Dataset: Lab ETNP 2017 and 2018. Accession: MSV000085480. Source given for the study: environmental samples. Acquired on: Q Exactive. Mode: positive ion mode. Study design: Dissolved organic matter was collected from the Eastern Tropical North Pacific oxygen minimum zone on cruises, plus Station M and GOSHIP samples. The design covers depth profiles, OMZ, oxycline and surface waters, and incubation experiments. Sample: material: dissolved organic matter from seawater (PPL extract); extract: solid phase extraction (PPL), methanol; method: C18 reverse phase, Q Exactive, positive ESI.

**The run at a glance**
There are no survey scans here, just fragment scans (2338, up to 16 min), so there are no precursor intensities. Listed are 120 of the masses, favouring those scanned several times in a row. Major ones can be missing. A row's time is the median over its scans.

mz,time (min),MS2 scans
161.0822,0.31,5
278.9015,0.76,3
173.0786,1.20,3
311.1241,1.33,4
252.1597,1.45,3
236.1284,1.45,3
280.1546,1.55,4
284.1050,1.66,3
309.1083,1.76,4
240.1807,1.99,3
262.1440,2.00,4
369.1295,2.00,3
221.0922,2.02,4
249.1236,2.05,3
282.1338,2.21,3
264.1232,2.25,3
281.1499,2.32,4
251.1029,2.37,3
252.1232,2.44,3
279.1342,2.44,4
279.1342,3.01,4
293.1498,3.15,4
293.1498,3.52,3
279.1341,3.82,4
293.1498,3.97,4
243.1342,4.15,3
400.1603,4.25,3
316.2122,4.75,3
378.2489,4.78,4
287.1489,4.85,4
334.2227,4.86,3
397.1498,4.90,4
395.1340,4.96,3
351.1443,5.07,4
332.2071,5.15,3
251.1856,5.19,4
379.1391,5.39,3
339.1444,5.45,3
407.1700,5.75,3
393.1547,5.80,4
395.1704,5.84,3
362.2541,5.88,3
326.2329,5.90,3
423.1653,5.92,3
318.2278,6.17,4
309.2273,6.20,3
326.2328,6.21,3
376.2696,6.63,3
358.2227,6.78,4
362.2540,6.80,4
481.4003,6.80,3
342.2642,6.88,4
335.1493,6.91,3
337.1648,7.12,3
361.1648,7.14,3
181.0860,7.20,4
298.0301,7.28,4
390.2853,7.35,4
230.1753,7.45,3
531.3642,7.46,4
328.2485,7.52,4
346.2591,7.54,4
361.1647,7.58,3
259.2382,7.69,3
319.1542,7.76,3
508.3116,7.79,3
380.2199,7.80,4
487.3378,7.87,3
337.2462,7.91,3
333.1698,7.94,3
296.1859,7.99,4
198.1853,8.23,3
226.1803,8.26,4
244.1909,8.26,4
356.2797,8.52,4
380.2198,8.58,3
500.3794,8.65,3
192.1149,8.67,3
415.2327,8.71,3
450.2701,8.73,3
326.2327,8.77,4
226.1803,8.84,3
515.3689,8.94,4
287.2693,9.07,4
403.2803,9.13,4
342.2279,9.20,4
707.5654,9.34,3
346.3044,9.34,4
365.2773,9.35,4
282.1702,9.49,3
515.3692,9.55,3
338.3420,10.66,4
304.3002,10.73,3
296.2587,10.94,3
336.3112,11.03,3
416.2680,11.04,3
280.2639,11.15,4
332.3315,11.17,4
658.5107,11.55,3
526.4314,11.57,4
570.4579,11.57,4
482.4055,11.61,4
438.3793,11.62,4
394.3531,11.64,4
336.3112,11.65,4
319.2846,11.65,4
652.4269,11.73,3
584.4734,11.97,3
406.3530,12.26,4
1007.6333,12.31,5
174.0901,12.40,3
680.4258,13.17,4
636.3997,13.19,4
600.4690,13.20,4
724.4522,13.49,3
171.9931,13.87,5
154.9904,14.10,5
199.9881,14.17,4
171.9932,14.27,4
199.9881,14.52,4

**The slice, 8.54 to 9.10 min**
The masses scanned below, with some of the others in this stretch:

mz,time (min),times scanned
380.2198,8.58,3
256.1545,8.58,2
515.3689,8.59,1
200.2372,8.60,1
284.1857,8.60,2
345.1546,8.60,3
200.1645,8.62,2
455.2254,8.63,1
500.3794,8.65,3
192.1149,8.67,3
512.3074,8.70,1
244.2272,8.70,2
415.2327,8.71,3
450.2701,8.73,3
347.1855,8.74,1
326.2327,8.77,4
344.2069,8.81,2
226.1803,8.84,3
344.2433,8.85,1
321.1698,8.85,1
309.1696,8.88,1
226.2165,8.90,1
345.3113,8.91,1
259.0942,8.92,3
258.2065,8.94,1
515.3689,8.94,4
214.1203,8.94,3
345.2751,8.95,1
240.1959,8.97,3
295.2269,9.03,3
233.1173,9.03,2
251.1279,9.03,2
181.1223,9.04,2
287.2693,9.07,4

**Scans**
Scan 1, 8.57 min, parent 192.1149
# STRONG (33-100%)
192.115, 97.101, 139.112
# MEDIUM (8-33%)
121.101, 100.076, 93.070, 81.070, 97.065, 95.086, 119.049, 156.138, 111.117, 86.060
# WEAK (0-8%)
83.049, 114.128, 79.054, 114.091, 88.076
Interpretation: Ion C9H19ClNO+, likely [M+H]+ of C9H18ClNO; structure open. Confidence 0.78.
Ranked candidates for C9H18ClNO [M+H]+: 9-chlorononanamide, NC(=O)CCCCCCCCCl (0.44); something else (0.56)
Fragment ions: 79.054 C6H7+; 81.070 C6H9+; 83.049 C5H7O+; 86.060 C4H8NO+ (C5H11Cl lost); 88.076 C4H10NO+ (C5H9Cl lost); 93.070 C7H9+; 95.086 C7H11+; 97.065 C6H9O+; 97.101 C7H13+ (C2H6ClNO lost); 100.076 C5H10NO+ (C4H9Cl lost); 111.117 C8H15+ (CH4ClNO lost); 114.091 C6H12NO+ (C3H7Cl lost); 114.128 C7H16N+ (C2H3ClO lost); 156.138 C9H18NO+ (HCl lost); 192.115 precursor

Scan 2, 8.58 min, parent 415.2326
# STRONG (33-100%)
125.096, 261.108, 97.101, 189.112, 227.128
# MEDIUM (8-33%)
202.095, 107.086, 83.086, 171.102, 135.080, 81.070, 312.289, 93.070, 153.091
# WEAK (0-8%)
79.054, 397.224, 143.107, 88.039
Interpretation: The ion is C21H35O8+. Confidence 0.94.
Fragment ions: 79.054 C6H7+; 81.070 C6H9+; 83.086 C6H11+; 93.070 C7H9+; 97.101 C7H13+; 107.086 C8H11+; 125.096 C8H13O+; 135.080 C9H11O+; 143.107 C8H15O2+; 153.091 C9H13O2+; 171.102 C9H15O3+; 189.112 C9H17O4+; 227.128 C12H19O4+ (C9H16O4 lost)

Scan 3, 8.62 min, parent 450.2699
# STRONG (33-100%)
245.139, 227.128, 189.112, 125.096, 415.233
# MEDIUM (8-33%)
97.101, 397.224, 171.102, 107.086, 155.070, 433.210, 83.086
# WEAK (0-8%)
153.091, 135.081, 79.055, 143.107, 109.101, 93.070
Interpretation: Tentative composition C21H40NO9+.
Fragment ions: 79.055 C6H7+; 83.086 C6H11+; 97.101 C7H13+; 107.086 C8H11+; 109.101 C8H13+; 125.096 C8H13O+; 135.081 C9H11O+; 143.107 C8H15O2+; 153.091 C9H13O2+; 155.070 C8H11O3+; 171.102 C9H15O3+; 189.112 C9H17O4+; 227.128 C12H19O4+; 245.139 C12H21O5+; 415.233 C21H35O8+ (H2O + NH3 lost)

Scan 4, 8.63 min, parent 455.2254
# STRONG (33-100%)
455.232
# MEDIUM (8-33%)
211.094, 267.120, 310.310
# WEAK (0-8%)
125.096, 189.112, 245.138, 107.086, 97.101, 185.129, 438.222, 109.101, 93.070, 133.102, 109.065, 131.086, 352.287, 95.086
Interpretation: By mass alone: 133.102 C10H13+, 131.086 C10H11+, 125.096 C8H13O+, 109.101 C8H13+, 109.065 C7H9O+, 107.086 C8H11+, 97.101 C7H13+, 95.086 C7H11+, 93.070 C7H9+.

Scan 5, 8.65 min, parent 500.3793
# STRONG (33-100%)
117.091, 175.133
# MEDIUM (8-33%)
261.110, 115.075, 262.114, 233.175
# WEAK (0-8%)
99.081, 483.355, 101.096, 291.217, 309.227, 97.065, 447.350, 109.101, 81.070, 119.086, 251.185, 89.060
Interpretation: Likely PPG (8), CC(O)COC(C)COC(C)COC(C)COC(C)COC(C)COC(C)COC(C)CO (C24H50O9, [M+NH4]+). Confidence 0.76. Likely class: Organooxygen compounds.
Ranked candidates for C24H50O9 [M+NH4]+: PPG (8), CC(O)COC(C)COC(C)COC(C)COC(C)COC(C)COC(C)COC(C)CO (0.76); OCCCOCCCOCCCOCCCOCCCOCCCOCCCOCCCO (0.05); CC(O)COC(C)COC(C)COC(C)COCC(C)OCC(C)OCC(C)OCC(C)O (0.04); something else (0.15)
Fragment ions: 99.081 C6H11O+; 101.096 C6H13O+; 115.075 C6H11O2+; 117.091 C6H13O2+; 175.133 C9H19O3+; 233.175 C12H25O4+; 483.355 C24H51O9+ (NH3 lost)

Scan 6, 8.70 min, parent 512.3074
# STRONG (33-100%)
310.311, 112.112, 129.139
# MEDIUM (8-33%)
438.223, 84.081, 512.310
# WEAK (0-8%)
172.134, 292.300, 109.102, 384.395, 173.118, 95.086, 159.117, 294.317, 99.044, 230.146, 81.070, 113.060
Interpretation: By mass alone: 129.139 C7H17N2+, 112.112 C7H14N+, 84.081 C5H10N+. Possible markers: 84.081 (lysine or pipecolate immonium).

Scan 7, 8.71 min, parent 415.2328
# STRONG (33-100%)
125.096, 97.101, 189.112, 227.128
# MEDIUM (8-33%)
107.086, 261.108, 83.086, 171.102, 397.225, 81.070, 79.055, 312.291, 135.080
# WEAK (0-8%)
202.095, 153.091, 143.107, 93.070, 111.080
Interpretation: Ranked ion formulas (unconfirmed): C21H35O8+, score 0.89. If C21H35O8+: assigned product ions: 227.128 C12H19O4+, 189.112 C9H17O4+, 171.102 C9H15O3+, 153.091 C9H13O2+, 143.107 C8H15O2+, 135.080 C9H11O+, 125.096 C8H13O+, 111.080 C7H11O+, 107.086 C8H11+, 97.101 C7H13+, 93.070 C7H9+, 83.086 C6H11+, 81.070 C6H9+, 79.055 C6H7+.

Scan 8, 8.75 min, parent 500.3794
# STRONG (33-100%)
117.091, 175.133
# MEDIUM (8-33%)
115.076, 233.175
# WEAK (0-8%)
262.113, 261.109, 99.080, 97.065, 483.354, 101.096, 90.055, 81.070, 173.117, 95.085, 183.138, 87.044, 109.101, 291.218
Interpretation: Likely PPG (8), CC(O)COC(C)COC(C)COC(C)COC(C)COC(C)COC(C)COC(C)CO (C24H50O9, [M+NH4]+). Confidence 0.75. Likely class: Organooxygen compounds.
Ranked candidates for C24H50O9 [M+NH4]+: PPG (8), CC(O)COC(C)COC(C)COC(C)COC(C)COC(C)COC(C)COC(C)CO (0.75); OCCCOCCCOCCCOCCCOCCCOCCCOCCCOCCCO (0.05); CC(O)COC(C)COC(C)COC(C)COCC(C)OCC(C)OCC(C)OCC(C)O (0.04); something else (0.16)
Fragment ions: 97.065 C6H9O+; 99.080 C6H11O+; 115.076 C6H11O2+; 117.091 C6H13O2+; 175.133 C9H19O3+; 233.175 C12H25O4+

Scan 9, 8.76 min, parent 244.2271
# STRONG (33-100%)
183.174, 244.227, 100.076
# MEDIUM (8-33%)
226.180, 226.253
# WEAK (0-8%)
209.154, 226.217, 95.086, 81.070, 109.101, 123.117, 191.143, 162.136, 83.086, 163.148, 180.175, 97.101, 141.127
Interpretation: Ion C14H30NO2+, likely [M+H]+ of C14H29NO2; structure open. Confidence 0.87.
Fragment ions: 81.070 C6H9+; 95.086 C7H11+; 100.076 C5H10NO+ (C9H20O lost); 109.101 C8H13+; 123.117 C9H15+; 183.174 C12H23O+ (C2H7NO lost); 226.217 C14H28NO+ (H2O lost); 244.227 precursor

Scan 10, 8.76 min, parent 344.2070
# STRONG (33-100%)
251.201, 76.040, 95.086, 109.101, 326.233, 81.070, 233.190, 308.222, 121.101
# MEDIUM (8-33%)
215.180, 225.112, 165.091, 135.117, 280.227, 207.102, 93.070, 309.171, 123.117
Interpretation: Tentative composition C17H30NO6+. Confidence 0.79.
Fragment ions: 81.070 C6H9+; 93.070 C7H9+; 95.086 C7H11+; 109.101 C8H13+; 121.101 C9H13+; 123.117 C9H15+; 135.117 C10H15+; 165.091 C10H13O2+ (C7H17NO4 lost); 215.180 C16H23+; 225.112 C12H17O4+ (C5H13NO2 lost); 233.190 C16H25O+ (CH5NO5 lost); 251.201 C16H27O2+ (CH3NO4 lost); 309.171 C17H25O5+ (H2O + NH3 lost)

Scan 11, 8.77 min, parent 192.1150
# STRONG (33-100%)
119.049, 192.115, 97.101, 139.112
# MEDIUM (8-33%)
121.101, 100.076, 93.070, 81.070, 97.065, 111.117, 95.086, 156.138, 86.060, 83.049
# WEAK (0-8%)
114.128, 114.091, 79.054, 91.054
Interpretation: Ion C9H19ClNO+, likely [M+H]+ of C9H18ClNO; structure open. This scan alone may not settle the call. Confidence 0.73.
Ranked candidates for C9H18ClNO [M+H]+: 9-chlorononanamide, NC(=O)CCCCCCCCCl (0.32); something else (0.68)
Fragment ions: 79.054 C6H7+; 81.070 C6H9+; 83.049 C5H7O+; 86.060 C4H8NO+ (C5H11Cl lost); 93.070 C7H9+; 95.086 C7H11+; 97.065 C6H9O+; 97.101 C7H13+ (C2H6ClNO lost); 100.076 C5H10NO+ (C4H9Cl lost); 111.117 C8H15+ (CH4ClNO lost); 114.091 C6H12NO+ (C3H7Cl lost); 114.128 C7H16N+ (C2H3ClO lost); 156.138 C9H18NO+ (HCl lost); 192.115 precursor

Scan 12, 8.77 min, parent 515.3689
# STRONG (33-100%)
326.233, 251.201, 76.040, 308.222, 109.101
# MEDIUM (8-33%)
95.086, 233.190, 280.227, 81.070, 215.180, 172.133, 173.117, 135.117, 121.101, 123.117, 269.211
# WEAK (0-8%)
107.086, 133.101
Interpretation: Ion C27H51N2O7+, likely [M+NH4]+ of C27H47NO7; structure open. Confidence 0.87. Likely class: Carboxylic acids and derivatives.
Fragment ions: 76.040 C2H6NO2+; 81.070 C6H9+; 95.086 C7H11+; 107.086 C8H11+; 109.101 C8H13+; 121.101 C9H13+; 123.117 C9H15+; 133.101 C10H13+; 135.117 C10H15+; 172.133 C9H18NO2+; 173.117 C9H17O3+; 215.180 C16H23+; 233.190 C16H25O+; 251.201 C16H27O2+; 269.211 C16H29O3+; 280.227 C17H30NO2+; 308.222 C18H30NO3+; 326.233 C18H32NO4+ (C9H19NO3 lost)

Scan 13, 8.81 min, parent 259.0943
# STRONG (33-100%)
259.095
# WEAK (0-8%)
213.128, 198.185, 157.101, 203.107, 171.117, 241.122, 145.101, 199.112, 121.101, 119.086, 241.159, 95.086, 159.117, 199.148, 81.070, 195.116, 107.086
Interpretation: Ion C13H16NaO4+, likely [M+Na]+ of C13H16O4; structure open. Confidence 0.76.
Fragment ions: 81.070 C6H9+ (C7H7NaO4 lost); 95.086 C7H11+ (C6H5NaO4 lost); 107.086 C8H11+ (C5H5NaO4 lost); 119.086 C9H11+ (C4H5NaO4 lost); 121.101 C9H13+ (C4H3NaO4 lost); 145.101 C11H13+ (C2H3NaO4 lost); 157.101 C12H13+ (CH3NaO4 lost); 259.095 precursor

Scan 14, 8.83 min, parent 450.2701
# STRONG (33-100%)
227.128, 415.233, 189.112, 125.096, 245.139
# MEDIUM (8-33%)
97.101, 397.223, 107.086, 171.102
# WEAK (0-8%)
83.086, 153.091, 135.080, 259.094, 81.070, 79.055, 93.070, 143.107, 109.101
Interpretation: Tentative composition C21H40NO9+.
Fragment ions: 83.086 C6H11+; 97.101 C7H13+; 107.086 C8H11+; 125.096 C8H13O+; 135.080 C9H11O+; 153.091 C9H13O2+; 171.102 C9H15O3+; 189.112 C9H17O4+; 227.128 C12H19O4+; 245.139 C12H21O5+; 397.223 C21H33O7+ (2 H2O + NH3 lost); 415.233 C21H35O8+ (H2O + NH3 lost)

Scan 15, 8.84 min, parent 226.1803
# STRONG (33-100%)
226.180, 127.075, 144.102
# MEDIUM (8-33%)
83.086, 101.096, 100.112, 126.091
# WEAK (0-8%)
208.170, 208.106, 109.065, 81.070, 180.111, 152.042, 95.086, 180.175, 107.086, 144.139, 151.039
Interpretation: Ion C13H24NO2+, likely [M+H]+ of C13H23NO2; structure open. Confidence 0.98.
Fragment ions: 83.086 C6H11+ (C7H13NO2 lost); 100.112 C6H14N+ (C7H10O2 lost); 101.096 C6H13O+ (C7H11NO lost); 126.091 C7H12NO+ (C6H12O lost); 127.075 C7H11O2+ (C6H13N lost); 144.102 C7H14NO2+ (C6H10 lost); 208.170 C13H22NO+ (H2O lost); 226.180 precursor

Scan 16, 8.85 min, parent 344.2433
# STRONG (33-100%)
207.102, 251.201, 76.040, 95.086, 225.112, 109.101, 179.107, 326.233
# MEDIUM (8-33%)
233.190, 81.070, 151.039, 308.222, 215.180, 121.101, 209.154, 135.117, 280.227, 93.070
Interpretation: Ion C18H34NO5+, likely [M+H]+ of C18H33NO5; structure open. Confidence 0.98. Likely class: Carboxylic acids and derivatives.
Ranked candidates for C18H33NO5 [M+H]+: O=C(O)CNC(=O)CCCCCCCCC(=O)CCCCCCO (in silico) (0.11); something else (0.89)
Fragment ions: 76.040 C2H6NO2+; 81.070 C6H9+; 93.070 C7H9+; 95.086 C7H11+; 109.101 C8H13+; 121.101 C9H13+; 135.117 C10H15+; 151.039 C8H7O3+; 179.107 C11H15O2+; 209.154 C13H21O2+ (C5H13NO3 lost); 215.180 C16H23+; 233.190 C16H25O+; 251.201 C16H27O2+ (C2H7NO3 lost); 280.227 C17H30NO2+ (CH2O2 + H2O lost); 308.222 C18H30NO3+ (2 H2O lost); 326.233 C18H32NO4+ (H2O lost)

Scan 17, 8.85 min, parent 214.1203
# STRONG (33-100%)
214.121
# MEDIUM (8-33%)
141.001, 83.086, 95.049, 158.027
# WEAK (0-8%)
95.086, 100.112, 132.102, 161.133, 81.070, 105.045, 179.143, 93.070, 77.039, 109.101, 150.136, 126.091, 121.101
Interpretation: Ion C12H17NNaO+, likely [M+Na]+ of C12H17NO; structure open. Confidence 0.91. Likely class: Benzene and substituted derivatives. This ion alone may not settle the call.
Fragment ions: 77.039 C6H5+ (C6H12NNaO lost); 81.070 C6H9+ (C6H8NNaO lost); 83.086 C6H11+ (C6H6NNaO lost); 93.070 C7H9+ (C5H8NNaO lost); 95.049 C6H7O+ (C6H10NNa lost); 95.086 C7H11+ (C5H6NNaO lost); 100.112 C6H14N+ (C6H3NaO lost); 109.101 C8H13+ (C4H4NNaO lost); 121.101 C9H13+ (C3H4NNaO lost); 126.091 C7H12NO+ (C5H5Na lost); 161.133 C12H17+ (NNaO lost); 214.121 precursor

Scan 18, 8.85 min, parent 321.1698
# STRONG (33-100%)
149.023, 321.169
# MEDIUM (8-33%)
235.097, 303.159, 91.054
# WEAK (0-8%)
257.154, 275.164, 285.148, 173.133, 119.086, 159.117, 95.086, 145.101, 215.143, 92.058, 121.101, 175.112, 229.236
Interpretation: The ion is C18H25O5+. Confidence 0.97.
Fragment ions: 91.054 C7H7+; 95.086 C7H11+; 119.086 C9H11+; 121.101 C9H13+; 145.101 C11H13+ (C7H12O5 lost); 149.023 C8H5O3+ (C10H20O2 lost); 159.117 C12H15+ (C6H10O5 lost); 173.133 C13H17+ (C5H8O5 lost); 175.112 C12H15O+ (C6H10O4 lost); 215.143 C15H19O+ (C3H6O4 lost); 235.097 C13H15O4+ (C5H10O lost); 257.154 C17H21O2+ (CH2O2 + H2O lost); 275.164 C17H23O3+ (CH2O2 lost); 285.148 C18H21O3+ (2 H2O lost); 303.159 C18H23O4+ (H2O lost); 321.169 precursor

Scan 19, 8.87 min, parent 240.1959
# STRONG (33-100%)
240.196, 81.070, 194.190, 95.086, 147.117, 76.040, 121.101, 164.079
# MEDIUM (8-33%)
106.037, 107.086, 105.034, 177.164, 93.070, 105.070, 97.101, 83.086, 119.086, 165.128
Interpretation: The ion is C14H26NO2+. Confidence 1.00.
Fragment ions: 76.040 C2H6NO2+ (C12H20 lost); 81.070 C6H9+ (C8H17NO2 lost); 83.086 C6H11+ (C8H15NO2 lost); 93.070 C7H9+ (C7H17NO2 lost); 95.086 C7H11+ (C7H15NO2 lost); 97.101 C7H13+ (C7H13NO2 lost); 105.034 C7H5O+; 105.070 C8H9+; 107.086 C8H11+ (C6H15NO2 lost); 119.086 C9H11+; 121.101 C9H13+ (C5H13NO2 lost); 147.117 C11H15+; 165.128 C11H17O+ (C3H9NO lost); 177.164 C13H21+ (CH5NO2 lost); 194.190 C13H24N+ (CH2O2 lost); 240.196 precursor

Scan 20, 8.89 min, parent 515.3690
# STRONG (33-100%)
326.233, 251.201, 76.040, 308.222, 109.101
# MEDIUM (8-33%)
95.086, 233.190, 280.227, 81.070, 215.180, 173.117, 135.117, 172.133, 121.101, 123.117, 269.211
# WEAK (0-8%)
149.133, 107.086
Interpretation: Ion C27H51N2O7+, likely [M+NH4]+ of C27H47NO7; structure open. Confidence 0.87. Likely class: Carboxylic acids and derivatives.
Fragment ions: 76.040 C2H6NO2+; 81.070 C6H9+; 95.086 C7H11+; 107.086 C8H11+; 109.101 C8H13+; 121.101 C9H13+; 123.117 C9H15+; 135.117 C10H15+; 149.133 C11H17+; 172.133 C9H18NO2+; 173.117 C9H17O3+; 215.180 C16H23+; 233.190 C16H25O+; 251.201 C16H27O2+; 269.211 C16H29O3+; 280.227 C17H30NO2+; 308.222 C18H30NO3+; 326.233 C18H32NO4+ (C9H19NO3 lost)

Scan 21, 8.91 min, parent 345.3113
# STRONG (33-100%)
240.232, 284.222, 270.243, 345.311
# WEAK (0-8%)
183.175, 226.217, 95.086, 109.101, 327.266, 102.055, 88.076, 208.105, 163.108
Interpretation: Tentative composition C19H41N2O3+. Confidence 0.81.
Fragment ions: 240.232 C15H30NO+ (C4H11NO2 lost); 270.243 C16H32NO2+ (C3H9NO lost); 345.311 precursor

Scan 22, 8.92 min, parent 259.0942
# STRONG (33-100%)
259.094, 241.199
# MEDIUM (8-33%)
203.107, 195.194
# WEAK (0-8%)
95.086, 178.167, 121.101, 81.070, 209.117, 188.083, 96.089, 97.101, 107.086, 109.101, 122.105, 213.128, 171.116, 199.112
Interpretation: Ion C13H16NaO4+, likely [M+Na]+ of C13H16O4; structure open.

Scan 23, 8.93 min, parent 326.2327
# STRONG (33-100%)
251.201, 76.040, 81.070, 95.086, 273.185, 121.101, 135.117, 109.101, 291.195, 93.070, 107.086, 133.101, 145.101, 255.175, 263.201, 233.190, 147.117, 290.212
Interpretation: The ion is C18H32NO4+. Confidence 0.99. Likely class: Carboxylic acids and derivatives.
Fragment ions: 76.040 C2H6NO2+; 81.070 C6H9+; 93.070 C7H9+; 95.086 C7H11+; 107.086 C8H11+; 109.101 C8H13+; 121.101 C9H13+; 133.101 C10H13+ (C8H19NO4 lost); 135.117 C10H15+ (C8H17NO4 lost); 145.101 C11H13+; 147.117 C11H15+ (C7H17NO4 lost); 233.190 C16H25O+ (C2H7NO3 lost); 251.201 C16H27O2+ (C2H5NO2 lost); 255.175 C18H23O+; 263.201 C17H27O2+ (CH5NO2 lost); 273.185 C18H25O2+ (2 H2O + NH3 lost); 290.212 C18H28NO2+ (2 H2O lost); 291.195 C18H27O3+ (H2O + NH3 lost)

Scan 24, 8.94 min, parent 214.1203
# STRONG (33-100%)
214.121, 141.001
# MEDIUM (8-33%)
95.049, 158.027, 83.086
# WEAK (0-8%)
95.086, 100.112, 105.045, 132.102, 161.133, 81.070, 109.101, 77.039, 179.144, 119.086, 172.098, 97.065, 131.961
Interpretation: Tentative composition C12H17NNaO+. This ion alone may not settle the call.

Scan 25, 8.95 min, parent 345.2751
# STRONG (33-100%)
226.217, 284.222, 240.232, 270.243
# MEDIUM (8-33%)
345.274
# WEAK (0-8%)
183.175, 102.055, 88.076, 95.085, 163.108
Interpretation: Tentative composition C18H37N2O4+. This ion alone may not settle the call. Confidence 0.67.
Fragment ions: 226.217 C14H28NO+ (C4H9NO3 lost); 240.232 C15H30NO+ (C3H7NO3 lost); 270.243 C16H32NO2+ (C2H5NO2 lost); 284.222 C16H30NO3+ (C2H7NO lost); 345.274 precursor

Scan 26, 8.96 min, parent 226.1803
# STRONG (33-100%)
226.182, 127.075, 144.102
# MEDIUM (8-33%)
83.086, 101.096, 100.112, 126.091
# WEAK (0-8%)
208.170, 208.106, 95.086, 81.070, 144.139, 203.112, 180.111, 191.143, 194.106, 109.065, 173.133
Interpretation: Ion C13H24NO2+, likely [M+H]+ of C13H23NO2; structure open. Confidence 0.98.
Fragment ions: 83.086 C6H11+ (C7H13NO2 lost); 95.086 C7H11+ (C6H13NO2 lost); 100.112 C6H14N+ (C7H10O2 lost); 101.096 C6H13O+ (C7H11NO lost); 126.091 C7H12NO+ (C6H12O lost); 127.075 C7H11O2+ (C6H13N lost); 144.102 C7H14NO2+ (C6H10 lost); 208.170 C13H22NO+ (H2O lost); 226.182 precursor

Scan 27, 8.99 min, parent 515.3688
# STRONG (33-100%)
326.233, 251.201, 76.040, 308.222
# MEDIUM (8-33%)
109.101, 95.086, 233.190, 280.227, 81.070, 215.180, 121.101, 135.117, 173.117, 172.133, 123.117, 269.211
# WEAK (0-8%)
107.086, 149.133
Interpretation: Ion C27H51N2O7+, likely [M+NH4]+ of C27H47NO7; structure open. Confidence 0.87. Likely class: Carboxylic acids and derivatives.
Fragment ions: 76.040 C2H6NO2+; 81.070 C6H9+; 95.086 C7H11+; 107.086 C8H11+; 109.101 C8H13+; 121.101 C9H13+; 123.117 C9H15+; 135.117 C10H15+; 149.133 C11H17+; 172.133 C9H18NO2+; 173.117 C9H17O3+; 215.180 C16H23+; 233.190 C16H25O+; 251.201 C16H27O2+; 269.211 C16H29O3+; 280.227 C17H30NO2+; 308.222 C18H30NO3+; 326.233 C18H32NO4+ (C9H19NO3 lost)

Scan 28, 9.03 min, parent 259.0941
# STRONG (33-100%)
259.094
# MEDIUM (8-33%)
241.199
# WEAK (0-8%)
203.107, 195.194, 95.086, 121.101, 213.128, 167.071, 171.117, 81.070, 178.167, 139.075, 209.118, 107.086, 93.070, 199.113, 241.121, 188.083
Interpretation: Ion C13H16NaO4+, likely [M+Na]+ of C13H16O4; structure open.

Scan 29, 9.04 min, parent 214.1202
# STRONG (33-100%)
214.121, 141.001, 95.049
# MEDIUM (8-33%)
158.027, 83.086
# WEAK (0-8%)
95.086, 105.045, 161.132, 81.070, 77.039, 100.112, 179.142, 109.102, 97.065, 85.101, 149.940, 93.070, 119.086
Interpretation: Tentative composition C12H17NNaO+. This ion alone may not settle the call.

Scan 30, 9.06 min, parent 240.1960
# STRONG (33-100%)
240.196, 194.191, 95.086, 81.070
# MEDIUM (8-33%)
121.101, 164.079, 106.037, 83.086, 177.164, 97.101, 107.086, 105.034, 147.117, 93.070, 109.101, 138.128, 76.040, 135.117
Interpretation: The ion is C14H26NO2+. Confidence 1.00.
Ranked candidates: 14-amino-14-oxotetradecanoic acid, NC(=O)CCCCCCCCCCCCC(=O)O as [M+H-H2O]+ (in silico) (0.11); azacyclopentadecane-2,15-dione, O=C1CCCCCCCCCCCCC(=O)N1 as [M+H]+ (0.09); 13-cyanotridecanoic acid, N#CCCCCCCCCCCCCC(=O)O as [M+H]+ (0.05); something else (0.75)
Fragment ions: 76.040 C2H6NO2+ (C12H20 lost); 81.070 C6H9+ (C8H17NO2 lost); 83.086 C6H11+ (C8H15NO2 lost); 93.070 C7H9+ (C7H17NO2 lost); 95.086 C7H11+ (C7H15NO2 lost); 97.101 C7H13+ (C7H13NO2 lost); 105.034 C7H5O+; 107.086 C8H11+ (C6H15NO2 lost); 109.101 C8H13+ (C6H13NO2 lost); 121.101 C9H13+ (C5H13NO2 lost); 135.117 C10H15+ (C4H11NO2 lost); 138.128 C9H16N+ (C5H10O2 lost); 147.117 C11H15+; 177.164 C13H21+ (CH5NO2 lost); 194.191 C13H24N+ (CH2O2 lost); 240.196 precursor

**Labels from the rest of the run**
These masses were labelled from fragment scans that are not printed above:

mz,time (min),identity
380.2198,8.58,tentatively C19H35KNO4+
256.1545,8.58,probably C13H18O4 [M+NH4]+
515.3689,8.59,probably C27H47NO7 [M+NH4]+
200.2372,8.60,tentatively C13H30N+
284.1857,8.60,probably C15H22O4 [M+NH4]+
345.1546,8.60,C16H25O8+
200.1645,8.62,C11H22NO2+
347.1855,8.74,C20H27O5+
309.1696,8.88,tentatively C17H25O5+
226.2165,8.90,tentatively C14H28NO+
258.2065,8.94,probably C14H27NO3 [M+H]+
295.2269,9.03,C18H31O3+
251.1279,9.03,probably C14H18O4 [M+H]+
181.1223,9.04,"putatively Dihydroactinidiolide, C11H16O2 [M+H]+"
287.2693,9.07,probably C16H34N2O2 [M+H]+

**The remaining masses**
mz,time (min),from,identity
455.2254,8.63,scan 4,unlabelled
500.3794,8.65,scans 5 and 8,"likely PPG (8), C24H50O9 [M+NH4]+, usually a lab contaminant"
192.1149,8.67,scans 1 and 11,probably C9H18ClNO [M+H]+
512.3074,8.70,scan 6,unlabelled
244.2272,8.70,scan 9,probably C14H29NO2 [M+H]+
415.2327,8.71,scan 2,C21H35O8+
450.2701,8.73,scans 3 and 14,tentatively C21H40NO9+
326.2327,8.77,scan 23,C18H32NO4+
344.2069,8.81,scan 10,tentatively C17H30NO6+
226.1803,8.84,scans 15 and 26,probably C13H23NO2 [M+H]+
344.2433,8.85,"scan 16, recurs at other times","probably C18H33NO5 [M+H]+ (perhaps background, or a peak's tail)"
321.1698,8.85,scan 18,C18H25O5+
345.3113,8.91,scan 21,tentatively C19H41N2O3+
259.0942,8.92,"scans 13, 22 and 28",probably C13H16O4 [M+Na]+
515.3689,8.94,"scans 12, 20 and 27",probably C27H47NO7 [M+NH4]+
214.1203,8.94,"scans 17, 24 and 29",probably C12H17NO [M+Na]+
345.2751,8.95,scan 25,tentatively C18H37N2O4+
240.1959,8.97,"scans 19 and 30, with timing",probably [M+H-H2O]+ of the molecule that gives 258.2065 (C14H27NO3)
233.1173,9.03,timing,probably [M+H-H2O]+ of the molecule that gives 251.1279 (C14H18O4)

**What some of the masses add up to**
- At 8.94 min, 2 masses probably come from one molecule, C14H27NO3: 258.2065 [M+H]+ and 240.1959 [M+H-H2O]+.
- At 9.03 min, 2 masses probably come from one molecule, C14H18O4: 251.1279 [M+H]+ and 233.1173 [M+H-H2O]+.